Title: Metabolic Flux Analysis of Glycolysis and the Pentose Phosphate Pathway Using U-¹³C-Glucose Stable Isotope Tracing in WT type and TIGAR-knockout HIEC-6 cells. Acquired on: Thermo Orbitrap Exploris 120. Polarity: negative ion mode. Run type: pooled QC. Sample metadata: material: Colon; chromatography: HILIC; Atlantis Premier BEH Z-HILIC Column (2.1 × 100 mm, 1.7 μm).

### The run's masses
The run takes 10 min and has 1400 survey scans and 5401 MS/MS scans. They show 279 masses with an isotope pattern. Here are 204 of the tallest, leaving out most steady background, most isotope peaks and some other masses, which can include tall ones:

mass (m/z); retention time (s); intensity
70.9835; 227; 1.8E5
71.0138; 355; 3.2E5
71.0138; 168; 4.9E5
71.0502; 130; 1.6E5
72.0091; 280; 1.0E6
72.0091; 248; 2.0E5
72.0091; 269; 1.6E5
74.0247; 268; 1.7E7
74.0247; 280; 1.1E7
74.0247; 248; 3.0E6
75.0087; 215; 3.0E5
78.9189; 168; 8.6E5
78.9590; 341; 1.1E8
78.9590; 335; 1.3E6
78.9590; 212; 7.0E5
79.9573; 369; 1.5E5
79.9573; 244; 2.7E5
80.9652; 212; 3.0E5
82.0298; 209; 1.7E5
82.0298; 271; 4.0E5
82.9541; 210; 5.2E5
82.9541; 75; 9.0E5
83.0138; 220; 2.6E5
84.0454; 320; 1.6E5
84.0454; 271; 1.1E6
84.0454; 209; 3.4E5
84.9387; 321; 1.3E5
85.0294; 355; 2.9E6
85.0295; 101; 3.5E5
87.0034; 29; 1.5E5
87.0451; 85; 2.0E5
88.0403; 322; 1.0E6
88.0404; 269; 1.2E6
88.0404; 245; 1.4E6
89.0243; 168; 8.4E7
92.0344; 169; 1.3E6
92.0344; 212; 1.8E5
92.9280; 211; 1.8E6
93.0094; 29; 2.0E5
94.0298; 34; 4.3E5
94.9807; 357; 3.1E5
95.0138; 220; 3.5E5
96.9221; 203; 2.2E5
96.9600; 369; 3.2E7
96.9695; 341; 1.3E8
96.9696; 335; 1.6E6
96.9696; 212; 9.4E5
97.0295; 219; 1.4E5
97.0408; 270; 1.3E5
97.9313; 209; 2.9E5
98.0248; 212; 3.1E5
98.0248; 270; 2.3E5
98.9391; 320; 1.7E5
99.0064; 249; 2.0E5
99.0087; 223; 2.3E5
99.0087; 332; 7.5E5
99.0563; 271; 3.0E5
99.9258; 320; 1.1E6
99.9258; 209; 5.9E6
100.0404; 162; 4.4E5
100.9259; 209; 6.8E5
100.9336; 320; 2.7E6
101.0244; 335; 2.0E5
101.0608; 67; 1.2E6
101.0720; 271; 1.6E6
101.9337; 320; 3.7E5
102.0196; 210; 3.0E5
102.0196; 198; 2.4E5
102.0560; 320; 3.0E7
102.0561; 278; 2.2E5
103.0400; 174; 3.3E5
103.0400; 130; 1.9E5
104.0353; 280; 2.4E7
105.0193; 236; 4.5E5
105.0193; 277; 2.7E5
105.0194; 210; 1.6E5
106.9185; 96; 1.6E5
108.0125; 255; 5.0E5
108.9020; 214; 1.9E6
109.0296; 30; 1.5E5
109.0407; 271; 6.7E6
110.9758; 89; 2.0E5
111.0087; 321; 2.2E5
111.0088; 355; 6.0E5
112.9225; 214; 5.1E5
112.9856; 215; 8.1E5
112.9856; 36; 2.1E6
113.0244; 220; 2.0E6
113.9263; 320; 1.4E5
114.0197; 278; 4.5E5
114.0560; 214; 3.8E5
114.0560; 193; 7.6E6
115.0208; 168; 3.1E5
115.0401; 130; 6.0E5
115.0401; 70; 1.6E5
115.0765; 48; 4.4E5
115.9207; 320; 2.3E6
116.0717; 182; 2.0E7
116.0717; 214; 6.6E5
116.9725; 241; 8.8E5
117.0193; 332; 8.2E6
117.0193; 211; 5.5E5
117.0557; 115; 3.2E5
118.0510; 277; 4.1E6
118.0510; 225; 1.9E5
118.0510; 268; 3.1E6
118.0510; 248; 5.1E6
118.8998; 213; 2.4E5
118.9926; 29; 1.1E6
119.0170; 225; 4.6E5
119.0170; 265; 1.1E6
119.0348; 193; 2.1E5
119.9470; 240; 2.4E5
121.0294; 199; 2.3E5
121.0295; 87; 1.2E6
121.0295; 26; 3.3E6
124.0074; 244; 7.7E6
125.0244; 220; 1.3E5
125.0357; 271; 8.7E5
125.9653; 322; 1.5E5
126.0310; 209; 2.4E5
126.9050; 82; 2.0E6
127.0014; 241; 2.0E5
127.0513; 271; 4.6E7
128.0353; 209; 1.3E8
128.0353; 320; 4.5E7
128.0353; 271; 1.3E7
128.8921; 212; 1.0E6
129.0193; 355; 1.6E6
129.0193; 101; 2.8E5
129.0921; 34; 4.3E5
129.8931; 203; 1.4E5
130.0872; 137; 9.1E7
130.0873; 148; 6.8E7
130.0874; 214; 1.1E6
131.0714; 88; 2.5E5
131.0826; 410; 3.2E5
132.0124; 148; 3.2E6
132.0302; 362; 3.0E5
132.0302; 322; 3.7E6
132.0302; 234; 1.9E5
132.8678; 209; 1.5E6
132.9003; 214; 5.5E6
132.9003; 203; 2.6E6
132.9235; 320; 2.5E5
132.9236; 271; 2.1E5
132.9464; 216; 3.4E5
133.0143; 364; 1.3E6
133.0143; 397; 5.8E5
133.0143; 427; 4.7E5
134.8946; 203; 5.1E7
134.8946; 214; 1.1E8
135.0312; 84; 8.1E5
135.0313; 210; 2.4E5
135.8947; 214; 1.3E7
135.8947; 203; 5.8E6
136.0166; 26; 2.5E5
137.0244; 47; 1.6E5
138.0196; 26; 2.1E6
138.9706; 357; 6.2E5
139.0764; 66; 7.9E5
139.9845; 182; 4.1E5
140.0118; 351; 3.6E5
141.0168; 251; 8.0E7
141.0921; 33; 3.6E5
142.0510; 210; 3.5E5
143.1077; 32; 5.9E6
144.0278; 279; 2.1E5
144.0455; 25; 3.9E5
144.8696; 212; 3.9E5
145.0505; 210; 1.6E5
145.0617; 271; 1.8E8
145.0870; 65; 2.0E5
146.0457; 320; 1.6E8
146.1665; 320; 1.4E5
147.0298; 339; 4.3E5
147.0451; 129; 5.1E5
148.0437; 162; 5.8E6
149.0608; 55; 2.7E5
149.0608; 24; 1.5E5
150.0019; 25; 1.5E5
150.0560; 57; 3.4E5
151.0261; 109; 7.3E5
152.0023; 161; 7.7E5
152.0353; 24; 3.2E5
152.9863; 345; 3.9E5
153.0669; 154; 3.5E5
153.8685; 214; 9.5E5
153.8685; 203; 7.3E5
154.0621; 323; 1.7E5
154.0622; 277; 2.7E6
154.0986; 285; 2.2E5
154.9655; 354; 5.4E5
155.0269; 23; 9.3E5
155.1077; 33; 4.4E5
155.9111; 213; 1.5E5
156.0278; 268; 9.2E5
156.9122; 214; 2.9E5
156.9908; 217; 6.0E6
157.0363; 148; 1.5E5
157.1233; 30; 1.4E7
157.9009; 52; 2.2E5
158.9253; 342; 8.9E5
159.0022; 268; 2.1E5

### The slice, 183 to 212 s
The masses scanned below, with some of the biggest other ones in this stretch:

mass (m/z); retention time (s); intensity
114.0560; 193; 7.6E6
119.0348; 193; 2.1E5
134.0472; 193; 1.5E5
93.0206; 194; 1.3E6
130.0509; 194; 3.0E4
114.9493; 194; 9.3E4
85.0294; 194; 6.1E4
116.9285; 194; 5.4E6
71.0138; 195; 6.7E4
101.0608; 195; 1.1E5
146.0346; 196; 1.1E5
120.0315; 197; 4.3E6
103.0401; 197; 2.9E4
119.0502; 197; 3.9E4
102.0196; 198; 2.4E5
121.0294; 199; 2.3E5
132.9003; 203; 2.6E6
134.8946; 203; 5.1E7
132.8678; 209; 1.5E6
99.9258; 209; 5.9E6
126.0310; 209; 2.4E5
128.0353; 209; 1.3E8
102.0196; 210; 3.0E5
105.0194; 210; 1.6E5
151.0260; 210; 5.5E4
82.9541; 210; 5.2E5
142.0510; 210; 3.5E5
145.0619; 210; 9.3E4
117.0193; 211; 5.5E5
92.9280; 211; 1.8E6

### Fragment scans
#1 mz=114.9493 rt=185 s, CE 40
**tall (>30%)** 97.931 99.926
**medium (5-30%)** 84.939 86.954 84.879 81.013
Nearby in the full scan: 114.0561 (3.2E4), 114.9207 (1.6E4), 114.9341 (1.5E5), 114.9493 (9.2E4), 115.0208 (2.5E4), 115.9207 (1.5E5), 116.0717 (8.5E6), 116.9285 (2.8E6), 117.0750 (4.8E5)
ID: Reads as inorganic or metal-containing ion. Confidence 0.80. The spectrum may be mixed.

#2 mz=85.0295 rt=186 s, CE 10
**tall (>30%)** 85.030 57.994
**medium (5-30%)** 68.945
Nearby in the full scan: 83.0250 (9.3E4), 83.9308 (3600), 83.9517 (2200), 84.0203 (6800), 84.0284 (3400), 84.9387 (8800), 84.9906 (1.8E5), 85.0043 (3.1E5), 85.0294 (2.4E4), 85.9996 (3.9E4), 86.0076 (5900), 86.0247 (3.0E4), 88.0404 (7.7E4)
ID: Ion formula probably C4H5O2-. A better scan would help confirm this. The spectrum may be mixed.

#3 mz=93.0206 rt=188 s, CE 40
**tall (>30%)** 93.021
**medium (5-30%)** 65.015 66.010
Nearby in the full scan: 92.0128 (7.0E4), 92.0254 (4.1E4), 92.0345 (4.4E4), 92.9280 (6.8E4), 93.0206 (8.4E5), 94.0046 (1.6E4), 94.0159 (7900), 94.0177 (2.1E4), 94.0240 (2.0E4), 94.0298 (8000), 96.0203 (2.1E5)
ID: Likely formula C3H2N4 ([M-H]-, ion C3HN4-).

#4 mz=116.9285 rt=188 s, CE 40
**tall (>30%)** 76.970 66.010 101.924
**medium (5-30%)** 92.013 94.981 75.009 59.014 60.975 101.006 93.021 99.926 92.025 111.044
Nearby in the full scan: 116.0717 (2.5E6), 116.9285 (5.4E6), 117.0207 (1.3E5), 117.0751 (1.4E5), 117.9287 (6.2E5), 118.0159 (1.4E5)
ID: Reads as inorganic or metal-containing ion. Confidence 0.80.

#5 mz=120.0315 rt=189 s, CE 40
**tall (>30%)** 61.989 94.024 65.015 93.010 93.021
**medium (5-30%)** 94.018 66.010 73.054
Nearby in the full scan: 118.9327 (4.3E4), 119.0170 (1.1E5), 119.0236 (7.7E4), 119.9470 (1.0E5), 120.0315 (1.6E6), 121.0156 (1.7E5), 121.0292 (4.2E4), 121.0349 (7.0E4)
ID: Ion formula probably C4H2N5-. Some main peaks are unassigned, so the spectrum may be mixed.

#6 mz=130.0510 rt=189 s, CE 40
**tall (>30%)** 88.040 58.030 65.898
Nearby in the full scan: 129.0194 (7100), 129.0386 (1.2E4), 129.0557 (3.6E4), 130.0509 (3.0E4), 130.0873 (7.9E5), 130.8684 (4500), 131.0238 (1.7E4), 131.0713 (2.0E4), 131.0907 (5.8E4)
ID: Ion formula C5H8NO3-; adduct and structure open. Confidence 1.00.
Peak assignments:
m/z 58.030 C2H4NO- (loss of C3H4O2)
m/z 88.040 C3H6NO2- (loss of C2H2O)

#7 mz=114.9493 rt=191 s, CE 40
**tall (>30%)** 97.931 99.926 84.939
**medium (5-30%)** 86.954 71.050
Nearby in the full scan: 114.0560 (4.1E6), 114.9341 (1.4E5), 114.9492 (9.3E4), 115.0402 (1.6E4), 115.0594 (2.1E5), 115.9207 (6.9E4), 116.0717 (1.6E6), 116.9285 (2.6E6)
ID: Reads as inorganic or metal-containing ion. Confidence 0.80. The spectrum may be mixed.

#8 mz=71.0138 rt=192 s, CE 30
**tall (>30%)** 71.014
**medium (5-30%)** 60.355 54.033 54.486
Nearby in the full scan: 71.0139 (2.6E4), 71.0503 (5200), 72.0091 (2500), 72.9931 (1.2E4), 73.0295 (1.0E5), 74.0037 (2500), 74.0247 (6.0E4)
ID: Ion formula C3H3O2-; adduct and structure open. May be an in-source fragment.

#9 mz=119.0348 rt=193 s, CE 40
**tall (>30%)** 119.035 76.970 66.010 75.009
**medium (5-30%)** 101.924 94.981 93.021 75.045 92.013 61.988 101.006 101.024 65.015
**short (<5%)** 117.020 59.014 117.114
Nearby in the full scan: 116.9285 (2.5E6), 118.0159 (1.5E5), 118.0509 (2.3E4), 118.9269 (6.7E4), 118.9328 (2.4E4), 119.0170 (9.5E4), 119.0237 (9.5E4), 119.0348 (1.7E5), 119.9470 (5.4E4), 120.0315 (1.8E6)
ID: Ion formula C4H7O4-; adduct and structure open. Another ion of the same compound would help confirm this. The spectrum may be mixed.

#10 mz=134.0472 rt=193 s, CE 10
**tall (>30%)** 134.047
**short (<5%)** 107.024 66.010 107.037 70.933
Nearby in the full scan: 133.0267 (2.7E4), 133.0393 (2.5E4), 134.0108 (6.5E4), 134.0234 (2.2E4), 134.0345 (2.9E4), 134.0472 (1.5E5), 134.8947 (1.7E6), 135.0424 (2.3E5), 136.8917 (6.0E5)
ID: Ion formula C5H4N5-; adduct and structure open. Confidence 1.00.
Peak assignments:
m/z 107.037 C4H3N4- (loss of HCN)
m/z 134.047 precursor

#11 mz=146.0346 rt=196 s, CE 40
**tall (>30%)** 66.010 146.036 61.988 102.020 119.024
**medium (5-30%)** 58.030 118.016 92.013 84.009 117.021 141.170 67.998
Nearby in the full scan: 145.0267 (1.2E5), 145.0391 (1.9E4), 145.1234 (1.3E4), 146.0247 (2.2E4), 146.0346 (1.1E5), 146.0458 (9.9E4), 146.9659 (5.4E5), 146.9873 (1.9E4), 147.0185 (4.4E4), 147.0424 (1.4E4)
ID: Ion formula probably C7H4N3O-. The spectrum may be mixed.

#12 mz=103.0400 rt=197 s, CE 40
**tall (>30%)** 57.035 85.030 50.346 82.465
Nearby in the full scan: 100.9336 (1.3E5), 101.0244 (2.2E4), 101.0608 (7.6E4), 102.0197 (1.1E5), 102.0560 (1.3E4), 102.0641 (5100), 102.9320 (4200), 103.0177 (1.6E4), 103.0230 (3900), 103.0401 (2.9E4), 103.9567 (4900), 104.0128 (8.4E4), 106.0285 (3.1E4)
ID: Ion formula C4H7O3-; adduct and structure open. Confidence 1.00.
Peak assignments:
m/z 57.035 C3H5O- (loss of CH2O2)
m/z 85.030 C4H5O2- (loss of H2O)

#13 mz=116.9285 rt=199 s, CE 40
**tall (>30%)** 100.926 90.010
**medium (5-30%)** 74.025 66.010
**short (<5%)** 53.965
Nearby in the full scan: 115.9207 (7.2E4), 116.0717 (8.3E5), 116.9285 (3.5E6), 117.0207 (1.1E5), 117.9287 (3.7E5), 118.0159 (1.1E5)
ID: Reads as inorganic or metal-containing ion. A better scan would help confirm this. Confidence 0.78.

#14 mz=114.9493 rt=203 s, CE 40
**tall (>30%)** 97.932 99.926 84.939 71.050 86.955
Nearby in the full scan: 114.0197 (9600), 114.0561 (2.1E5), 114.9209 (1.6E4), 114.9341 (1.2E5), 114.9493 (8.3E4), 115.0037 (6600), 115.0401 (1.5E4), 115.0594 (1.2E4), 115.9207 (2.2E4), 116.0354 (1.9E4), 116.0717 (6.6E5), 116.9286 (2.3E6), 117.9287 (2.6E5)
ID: Reads as inorganic or metal-containing ion. Confidence 0.80. The spectrum may be mixed.

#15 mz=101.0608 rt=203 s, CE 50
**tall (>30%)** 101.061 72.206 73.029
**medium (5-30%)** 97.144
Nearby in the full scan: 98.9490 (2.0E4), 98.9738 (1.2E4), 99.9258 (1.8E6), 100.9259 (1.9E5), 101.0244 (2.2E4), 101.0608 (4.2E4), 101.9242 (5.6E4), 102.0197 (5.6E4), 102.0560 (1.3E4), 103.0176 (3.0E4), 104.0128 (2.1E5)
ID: Ion formula C5H9O2-; adduct and structure open. A better scan would help confirm this. The spectrum may be mixed.

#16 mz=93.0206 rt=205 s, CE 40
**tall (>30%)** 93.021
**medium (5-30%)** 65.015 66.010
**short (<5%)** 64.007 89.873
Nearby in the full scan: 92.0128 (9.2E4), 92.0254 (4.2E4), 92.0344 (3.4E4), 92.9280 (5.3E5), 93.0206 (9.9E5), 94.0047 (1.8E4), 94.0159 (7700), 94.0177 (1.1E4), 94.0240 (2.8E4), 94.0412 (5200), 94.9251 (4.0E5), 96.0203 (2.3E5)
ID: Likely formula C3H2N4 ([M-H]-, ion C3HN4-).

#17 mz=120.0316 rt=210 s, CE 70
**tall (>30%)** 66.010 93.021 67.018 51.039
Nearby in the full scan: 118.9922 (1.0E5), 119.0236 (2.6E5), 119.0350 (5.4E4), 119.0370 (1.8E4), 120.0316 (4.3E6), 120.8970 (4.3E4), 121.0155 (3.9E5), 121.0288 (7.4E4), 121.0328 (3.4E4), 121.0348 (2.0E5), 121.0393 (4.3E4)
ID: Likely formula C4H3N5 ([M-H]-, ion C4H2N5-). Confidence 0.92.
Ranked candidates for C4H3N5 [M-H]-:
28% 2H-triazolo[4,5-d]pyrimidine, c1ncc2n[nH]nc2n1
72% none of these

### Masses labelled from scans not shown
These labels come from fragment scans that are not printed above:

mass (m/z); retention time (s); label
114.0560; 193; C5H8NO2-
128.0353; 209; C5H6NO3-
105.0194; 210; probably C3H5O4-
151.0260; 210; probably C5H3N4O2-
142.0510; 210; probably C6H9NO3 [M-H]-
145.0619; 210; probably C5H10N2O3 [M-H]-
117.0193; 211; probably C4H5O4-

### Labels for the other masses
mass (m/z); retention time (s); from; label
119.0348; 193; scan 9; probably C4H7O4- (the spectrum may be mixed)
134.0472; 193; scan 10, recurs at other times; C5H4N5- (perhaps background, or a peak's tail)
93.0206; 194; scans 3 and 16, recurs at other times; probably C3H2N4 [M-H]- (perhaps background, or a peak's tail)
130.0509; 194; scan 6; C5H8NO3-
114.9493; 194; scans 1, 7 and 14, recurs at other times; probably an inorganic or metal-containing ion (perhaps background, or a peak's tail)
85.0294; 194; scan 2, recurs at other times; tentatively C4H5O2- (the spectrum may be mixed) (perhaps background, or a peak's tail)
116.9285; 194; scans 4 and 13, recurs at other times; probably an inorganic or metal-containing ion (perhaps background, or a peak's tail)
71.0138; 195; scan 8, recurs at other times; probably C3H3O2- (perhaps background, or a peak's tail)
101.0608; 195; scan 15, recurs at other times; probably C5H9O2- (the spectrum may be mixed) (perhaps background, or a peak's tail)
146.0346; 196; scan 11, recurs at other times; tentatively C7H4N3O- (the spectrum may be mixed) (perhaps background, or a peak's tail)
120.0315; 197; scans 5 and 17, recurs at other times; probably C4H3N5 [M-H]- (perhaps background, or a peak's tail)
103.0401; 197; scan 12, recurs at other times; C4H7O3- (perhaps background, or a peak's tail)
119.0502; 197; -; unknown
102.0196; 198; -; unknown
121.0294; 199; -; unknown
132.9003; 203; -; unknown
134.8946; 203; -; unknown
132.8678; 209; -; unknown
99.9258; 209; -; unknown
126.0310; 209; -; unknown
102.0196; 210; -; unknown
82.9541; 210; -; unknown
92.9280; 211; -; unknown